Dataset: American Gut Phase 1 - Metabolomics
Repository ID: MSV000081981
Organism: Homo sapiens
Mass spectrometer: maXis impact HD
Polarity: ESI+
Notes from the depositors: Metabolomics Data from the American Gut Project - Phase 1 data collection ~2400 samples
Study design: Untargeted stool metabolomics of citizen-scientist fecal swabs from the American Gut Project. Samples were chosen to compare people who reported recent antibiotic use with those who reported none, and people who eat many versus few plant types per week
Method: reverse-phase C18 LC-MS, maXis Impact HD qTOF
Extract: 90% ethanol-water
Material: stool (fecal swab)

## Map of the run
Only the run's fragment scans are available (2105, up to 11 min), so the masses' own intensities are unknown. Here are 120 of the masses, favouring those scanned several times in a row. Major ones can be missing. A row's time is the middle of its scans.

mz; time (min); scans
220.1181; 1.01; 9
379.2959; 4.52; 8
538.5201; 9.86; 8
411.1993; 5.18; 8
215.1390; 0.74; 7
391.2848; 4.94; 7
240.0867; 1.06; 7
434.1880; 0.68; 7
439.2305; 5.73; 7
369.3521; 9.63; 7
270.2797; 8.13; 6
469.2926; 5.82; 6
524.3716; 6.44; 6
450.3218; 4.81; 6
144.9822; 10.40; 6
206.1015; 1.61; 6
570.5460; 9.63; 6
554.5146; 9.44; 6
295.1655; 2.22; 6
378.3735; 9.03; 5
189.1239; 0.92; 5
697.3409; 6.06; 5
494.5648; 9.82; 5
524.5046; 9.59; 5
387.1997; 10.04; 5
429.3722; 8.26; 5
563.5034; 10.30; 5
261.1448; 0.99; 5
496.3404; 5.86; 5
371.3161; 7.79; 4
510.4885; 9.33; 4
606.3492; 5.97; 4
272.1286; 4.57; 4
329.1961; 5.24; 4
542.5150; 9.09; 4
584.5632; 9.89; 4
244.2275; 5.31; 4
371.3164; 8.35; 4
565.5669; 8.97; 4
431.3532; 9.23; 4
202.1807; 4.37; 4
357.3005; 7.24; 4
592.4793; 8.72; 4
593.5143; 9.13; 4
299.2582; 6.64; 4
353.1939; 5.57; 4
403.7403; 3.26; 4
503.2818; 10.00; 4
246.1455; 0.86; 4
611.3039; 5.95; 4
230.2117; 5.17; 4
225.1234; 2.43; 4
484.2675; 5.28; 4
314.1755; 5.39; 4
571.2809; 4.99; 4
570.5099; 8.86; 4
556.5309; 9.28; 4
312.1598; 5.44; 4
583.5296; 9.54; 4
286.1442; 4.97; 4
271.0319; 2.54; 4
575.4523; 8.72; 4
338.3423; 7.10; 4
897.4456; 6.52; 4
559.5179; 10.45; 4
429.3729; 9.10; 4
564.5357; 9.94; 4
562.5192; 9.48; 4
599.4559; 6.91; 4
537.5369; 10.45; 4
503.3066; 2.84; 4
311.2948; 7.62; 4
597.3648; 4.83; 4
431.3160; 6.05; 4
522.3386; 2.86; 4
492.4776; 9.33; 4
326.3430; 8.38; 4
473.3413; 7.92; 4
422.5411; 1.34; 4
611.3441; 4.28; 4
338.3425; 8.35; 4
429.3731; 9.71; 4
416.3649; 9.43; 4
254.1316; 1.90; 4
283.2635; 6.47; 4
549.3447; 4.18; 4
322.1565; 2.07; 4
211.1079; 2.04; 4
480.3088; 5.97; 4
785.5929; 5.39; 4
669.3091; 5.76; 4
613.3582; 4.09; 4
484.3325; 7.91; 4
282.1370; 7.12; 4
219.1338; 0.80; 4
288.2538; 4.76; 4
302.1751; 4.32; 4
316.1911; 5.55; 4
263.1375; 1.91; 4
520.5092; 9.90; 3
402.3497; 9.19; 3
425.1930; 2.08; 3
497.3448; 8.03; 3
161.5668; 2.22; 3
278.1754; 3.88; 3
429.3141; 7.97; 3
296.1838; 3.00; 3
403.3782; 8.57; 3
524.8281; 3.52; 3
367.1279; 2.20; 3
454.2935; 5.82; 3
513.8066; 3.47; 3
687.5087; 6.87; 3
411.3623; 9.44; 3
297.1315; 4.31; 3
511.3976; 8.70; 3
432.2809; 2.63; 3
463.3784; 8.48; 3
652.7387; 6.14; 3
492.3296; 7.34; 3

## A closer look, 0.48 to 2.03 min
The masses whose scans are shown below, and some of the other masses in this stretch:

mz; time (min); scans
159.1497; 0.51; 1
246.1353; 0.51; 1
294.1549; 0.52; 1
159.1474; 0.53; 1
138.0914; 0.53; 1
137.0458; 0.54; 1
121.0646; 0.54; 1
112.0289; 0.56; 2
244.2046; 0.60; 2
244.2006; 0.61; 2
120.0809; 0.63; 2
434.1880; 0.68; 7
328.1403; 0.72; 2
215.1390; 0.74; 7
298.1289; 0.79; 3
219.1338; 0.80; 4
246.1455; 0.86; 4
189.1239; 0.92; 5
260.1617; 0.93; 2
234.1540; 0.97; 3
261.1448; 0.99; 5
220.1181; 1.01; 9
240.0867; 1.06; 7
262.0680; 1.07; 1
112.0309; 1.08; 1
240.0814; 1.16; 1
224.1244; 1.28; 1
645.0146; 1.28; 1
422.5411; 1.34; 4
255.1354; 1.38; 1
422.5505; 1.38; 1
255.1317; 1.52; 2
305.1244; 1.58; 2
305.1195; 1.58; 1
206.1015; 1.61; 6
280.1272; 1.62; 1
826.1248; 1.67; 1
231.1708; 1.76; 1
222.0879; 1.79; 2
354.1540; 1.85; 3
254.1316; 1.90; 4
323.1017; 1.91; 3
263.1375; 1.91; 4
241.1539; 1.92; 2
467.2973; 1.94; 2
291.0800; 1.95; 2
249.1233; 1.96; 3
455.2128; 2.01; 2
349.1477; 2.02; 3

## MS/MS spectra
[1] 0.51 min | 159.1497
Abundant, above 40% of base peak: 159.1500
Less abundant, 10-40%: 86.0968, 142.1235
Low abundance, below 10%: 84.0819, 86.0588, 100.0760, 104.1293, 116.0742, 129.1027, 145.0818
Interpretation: Mass differences fit NH3 to 142.1235. C8H19N2O+; most likely C8H18N2O as [M+H]+. No structure assigned. This scan alone may not settle the call.

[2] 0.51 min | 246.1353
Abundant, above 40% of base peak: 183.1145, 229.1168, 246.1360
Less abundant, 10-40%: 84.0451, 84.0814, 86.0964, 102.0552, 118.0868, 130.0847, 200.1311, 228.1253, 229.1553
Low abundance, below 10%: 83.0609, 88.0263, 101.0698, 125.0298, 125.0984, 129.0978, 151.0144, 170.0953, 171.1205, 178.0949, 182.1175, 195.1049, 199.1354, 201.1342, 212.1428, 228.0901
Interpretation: Mass differences fit H2O to 228.1253, CH2O2 to 200.1311, C6H10O5 to 84.0814. Fragments with one fitting formula: 118.0868 C5H12NO2+, 102.0552 C4H8NO2+, 86.0964 C5H12N+, 84.0814 C5H10N+, 84.0451 C4H6NO+. Commonly read as 86.0964 (leucine or isoleucine immonium), 84.0814 (lysine or pipecolate immonium), though other structures fit. Formula: undetermined. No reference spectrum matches.

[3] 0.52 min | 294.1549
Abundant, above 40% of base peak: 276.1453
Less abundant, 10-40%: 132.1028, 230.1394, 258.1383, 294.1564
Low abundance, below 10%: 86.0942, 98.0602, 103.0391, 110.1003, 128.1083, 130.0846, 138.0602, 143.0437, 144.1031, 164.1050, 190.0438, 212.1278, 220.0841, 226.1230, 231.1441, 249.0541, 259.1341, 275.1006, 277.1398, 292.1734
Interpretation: Mass differences fit H2O to 276.1453, CH2O2 + H2O to 230.1394, C6H10O5 to 132.1028. C12H24NO7+; most likely C12H23NO7 as [M+H]+. No structure assigned.

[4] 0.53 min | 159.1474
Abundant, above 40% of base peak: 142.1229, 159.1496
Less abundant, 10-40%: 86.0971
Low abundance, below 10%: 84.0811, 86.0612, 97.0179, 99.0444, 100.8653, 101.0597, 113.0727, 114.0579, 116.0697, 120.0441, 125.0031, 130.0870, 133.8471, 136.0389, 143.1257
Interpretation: Formula: undetermined. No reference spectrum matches.

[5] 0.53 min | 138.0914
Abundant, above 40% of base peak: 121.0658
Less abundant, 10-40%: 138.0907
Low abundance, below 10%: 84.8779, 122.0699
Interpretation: Mass differences fit NH3 to 121.0658. Ion formula C8H12NO+; adduct and structure open. This scan alone may not settle the call.

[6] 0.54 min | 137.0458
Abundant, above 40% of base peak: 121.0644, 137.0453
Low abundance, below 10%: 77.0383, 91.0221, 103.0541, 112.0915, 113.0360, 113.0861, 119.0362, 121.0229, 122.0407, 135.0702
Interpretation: Ion formula probably C5H5N4O+.

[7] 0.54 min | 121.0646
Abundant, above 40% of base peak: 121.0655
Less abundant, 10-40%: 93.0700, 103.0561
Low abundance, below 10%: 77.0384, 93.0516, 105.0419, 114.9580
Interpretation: Mass differences fit CO to 93.0700. Ion formula C8H9O+; adduct and structure open. This scan alone may not settle the call.

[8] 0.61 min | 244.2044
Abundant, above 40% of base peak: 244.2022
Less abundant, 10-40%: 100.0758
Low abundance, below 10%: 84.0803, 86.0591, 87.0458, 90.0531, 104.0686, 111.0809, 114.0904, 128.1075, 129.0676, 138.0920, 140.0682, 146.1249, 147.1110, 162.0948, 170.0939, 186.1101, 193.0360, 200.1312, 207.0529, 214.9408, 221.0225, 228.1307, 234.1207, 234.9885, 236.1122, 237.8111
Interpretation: Fragments with one fitting formula: 128.1075 C7H14NO+, 111.0809 C7H11O+, 84.0803 C5H10N+. Commonly read as 84.0803 (lysine or pipecolate immonium), though other structures fit. Formula: undetermined. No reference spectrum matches.

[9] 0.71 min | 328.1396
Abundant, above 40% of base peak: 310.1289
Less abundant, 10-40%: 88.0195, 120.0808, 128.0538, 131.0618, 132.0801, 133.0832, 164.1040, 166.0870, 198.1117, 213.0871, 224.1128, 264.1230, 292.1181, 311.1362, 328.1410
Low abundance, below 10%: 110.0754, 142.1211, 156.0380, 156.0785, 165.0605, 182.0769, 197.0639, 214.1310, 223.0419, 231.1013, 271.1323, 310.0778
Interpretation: Ion formula probably C15H22NO7+.

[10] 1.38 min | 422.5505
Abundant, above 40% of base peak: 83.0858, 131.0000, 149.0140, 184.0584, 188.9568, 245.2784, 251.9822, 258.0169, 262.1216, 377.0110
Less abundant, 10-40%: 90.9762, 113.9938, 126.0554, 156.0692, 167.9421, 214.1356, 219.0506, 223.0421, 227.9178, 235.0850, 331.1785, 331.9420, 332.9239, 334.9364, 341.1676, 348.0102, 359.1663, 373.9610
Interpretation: Fragments with one fitting formula: 126.0554 C6H8NO2+, 83.0858 C6H11+. Formula: undetermined. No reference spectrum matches.

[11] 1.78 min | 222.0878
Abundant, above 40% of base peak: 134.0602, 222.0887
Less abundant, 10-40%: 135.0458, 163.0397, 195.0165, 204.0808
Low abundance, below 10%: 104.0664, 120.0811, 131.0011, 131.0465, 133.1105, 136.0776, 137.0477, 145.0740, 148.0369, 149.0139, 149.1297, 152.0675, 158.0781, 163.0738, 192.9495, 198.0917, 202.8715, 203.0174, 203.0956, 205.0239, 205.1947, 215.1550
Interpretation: Ion formula probably C10H12N3O3+.

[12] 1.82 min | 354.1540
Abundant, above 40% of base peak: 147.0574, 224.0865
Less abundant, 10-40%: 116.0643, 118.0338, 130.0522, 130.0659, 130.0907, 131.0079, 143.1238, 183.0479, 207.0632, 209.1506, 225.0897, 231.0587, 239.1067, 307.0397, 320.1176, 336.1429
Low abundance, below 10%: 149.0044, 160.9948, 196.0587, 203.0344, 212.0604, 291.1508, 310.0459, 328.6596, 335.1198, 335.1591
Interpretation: Mass differences fit H2O to 336.1429. Fragments with one fitting formula: 130.0659 C9H8N+. Formula: undetermined. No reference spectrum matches.

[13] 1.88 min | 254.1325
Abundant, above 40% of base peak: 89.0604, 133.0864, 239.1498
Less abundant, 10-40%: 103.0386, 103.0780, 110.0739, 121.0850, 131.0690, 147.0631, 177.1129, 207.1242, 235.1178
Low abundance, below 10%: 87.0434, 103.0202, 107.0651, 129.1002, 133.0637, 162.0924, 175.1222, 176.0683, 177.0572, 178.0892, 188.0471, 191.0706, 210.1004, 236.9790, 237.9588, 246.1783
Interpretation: Reads as magnesium adduct ion (MgC8H21N3O3Na+).

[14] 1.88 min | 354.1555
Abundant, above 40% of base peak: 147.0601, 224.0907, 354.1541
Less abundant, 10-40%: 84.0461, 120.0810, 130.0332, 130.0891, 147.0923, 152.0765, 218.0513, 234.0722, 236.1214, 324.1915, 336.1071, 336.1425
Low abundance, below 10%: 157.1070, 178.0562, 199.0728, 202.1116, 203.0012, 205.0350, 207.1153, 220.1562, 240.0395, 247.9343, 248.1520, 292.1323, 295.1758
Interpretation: Fragments with one fitting formula: 147.0923 C9H11N2+, 120.0810 C8H10N+. Commonly read as 120.0810 (phenylalanine immonium), though other structures fit. Formula: undetermined. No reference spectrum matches.

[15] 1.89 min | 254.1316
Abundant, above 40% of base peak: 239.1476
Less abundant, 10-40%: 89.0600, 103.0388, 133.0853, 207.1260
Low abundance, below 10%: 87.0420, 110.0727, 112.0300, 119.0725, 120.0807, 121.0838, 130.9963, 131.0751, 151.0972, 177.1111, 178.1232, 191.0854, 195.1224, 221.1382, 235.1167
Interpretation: Formula: undetermined. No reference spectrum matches.

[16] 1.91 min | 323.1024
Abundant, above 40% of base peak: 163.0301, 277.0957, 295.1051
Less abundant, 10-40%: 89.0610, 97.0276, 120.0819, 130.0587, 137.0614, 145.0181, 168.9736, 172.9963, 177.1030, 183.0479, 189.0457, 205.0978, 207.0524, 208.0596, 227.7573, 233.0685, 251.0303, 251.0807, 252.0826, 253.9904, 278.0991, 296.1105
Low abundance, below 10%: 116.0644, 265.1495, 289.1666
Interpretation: Ion formula probably C18H15N2O4+. This scan alone may not settle the call.

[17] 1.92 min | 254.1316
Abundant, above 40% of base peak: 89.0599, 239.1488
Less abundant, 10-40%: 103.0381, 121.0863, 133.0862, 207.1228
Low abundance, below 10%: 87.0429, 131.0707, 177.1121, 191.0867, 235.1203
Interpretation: Formula: undetermined. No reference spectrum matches.

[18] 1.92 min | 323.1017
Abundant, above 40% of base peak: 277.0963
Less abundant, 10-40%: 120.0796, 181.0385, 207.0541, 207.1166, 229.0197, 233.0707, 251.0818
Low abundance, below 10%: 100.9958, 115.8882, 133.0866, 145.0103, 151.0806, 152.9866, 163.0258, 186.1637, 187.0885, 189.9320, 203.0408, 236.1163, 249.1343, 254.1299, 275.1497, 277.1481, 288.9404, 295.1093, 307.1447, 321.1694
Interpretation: Mass differences fit CH2O2 to 277.0963. Ion formula probably C18H15N2O4+. This scan alone may not settle the call.

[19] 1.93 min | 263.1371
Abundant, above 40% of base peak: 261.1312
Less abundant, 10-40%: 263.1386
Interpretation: Ion formula probably C12H20N2NaO3+. Another ion of the same compound would help confirm this.

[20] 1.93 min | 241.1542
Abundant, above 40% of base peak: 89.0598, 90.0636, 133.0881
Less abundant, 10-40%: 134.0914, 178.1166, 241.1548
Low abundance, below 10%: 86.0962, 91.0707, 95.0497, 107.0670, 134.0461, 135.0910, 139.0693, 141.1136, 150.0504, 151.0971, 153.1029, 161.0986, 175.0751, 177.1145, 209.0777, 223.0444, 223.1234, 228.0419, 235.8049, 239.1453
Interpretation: Ion formula probably C12H21N2O3+. This scan alone may not settle the call.

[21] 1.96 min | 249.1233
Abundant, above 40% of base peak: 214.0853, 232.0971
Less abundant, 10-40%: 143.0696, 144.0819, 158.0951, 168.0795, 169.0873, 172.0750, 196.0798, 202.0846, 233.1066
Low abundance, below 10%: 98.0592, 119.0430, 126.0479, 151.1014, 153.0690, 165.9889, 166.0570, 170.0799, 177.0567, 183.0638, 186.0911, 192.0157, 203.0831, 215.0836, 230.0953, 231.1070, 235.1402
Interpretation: Mass differences fit NH3 to 232.0971, H2O + NH3 to 214.0853. Ion formula probably C13H17N2O3+.

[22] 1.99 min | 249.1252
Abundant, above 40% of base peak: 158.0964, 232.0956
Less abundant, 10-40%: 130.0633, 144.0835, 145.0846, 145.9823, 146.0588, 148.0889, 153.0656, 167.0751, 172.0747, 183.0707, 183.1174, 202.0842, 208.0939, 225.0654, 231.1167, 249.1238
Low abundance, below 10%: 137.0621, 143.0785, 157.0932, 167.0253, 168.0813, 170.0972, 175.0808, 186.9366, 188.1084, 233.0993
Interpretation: Fragments with one fitting formula: 170.0972 C12H12N+, 158.0964 C11H12N+. Formula: undetermined. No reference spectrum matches.

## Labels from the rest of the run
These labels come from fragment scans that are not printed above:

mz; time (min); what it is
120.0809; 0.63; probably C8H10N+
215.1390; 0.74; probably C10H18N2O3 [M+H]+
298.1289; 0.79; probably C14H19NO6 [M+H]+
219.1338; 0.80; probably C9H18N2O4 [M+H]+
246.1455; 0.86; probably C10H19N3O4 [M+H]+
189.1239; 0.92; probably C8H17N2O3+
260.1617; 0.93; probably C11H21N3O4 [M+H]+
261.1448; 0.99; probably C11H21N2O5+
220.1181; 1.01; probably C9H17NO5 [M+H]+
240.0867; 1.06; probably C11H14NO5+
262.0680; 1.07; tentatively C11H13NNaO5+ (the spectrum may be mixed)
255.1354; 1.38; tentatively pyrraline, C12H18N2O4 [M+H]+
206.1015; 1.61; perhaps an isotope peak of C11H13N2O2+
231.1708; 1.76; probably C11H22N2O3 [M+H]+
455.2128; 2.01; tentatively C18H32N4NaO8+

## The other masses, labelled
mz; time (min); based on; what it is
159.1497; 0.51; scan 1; probably C8H18N2O [M+H]+
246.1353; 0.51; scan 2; unlabelled
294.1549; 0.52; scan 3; probably C12H23NO7 [M+H]+
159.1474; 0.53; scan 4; unlabelled
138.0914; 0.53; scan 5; probably C8H12NO+
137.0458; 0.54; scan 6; tentatively C5H5N4O+
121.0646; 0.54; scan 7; probably C8H9O+
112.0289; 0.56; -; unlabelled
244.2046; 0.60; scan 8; unlabelled
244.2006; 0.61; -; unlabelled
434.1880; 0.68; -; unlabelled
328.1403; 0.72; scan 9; tentatively C15H22NO7+
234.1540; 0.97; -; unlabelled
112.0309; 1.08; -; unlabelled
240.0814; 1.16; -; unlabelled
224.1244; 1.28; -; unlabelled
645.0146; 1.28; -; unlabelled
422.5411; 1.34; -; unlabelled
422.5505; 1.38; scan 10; unlabelled
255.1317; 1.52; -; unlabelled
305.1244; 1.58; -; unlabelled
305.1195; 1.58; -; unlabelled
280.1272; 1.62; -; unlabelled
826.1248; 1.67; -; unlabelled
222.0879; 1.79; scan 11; tentatively C10H12N3O3+
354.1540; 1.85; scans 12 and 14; unlabelled
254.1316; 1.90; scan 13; probably a magnesium adduct ion
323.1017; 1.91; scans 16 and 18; tentatively C18H15N2O4+
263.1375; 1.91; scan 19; tentatively C12H20N2NaO3+
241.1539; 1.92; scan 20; tentatively C12H21N2O3+
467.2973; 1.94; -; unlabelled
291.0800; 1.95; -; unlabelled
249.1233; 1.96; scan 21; tentatively C13H17N2O3+
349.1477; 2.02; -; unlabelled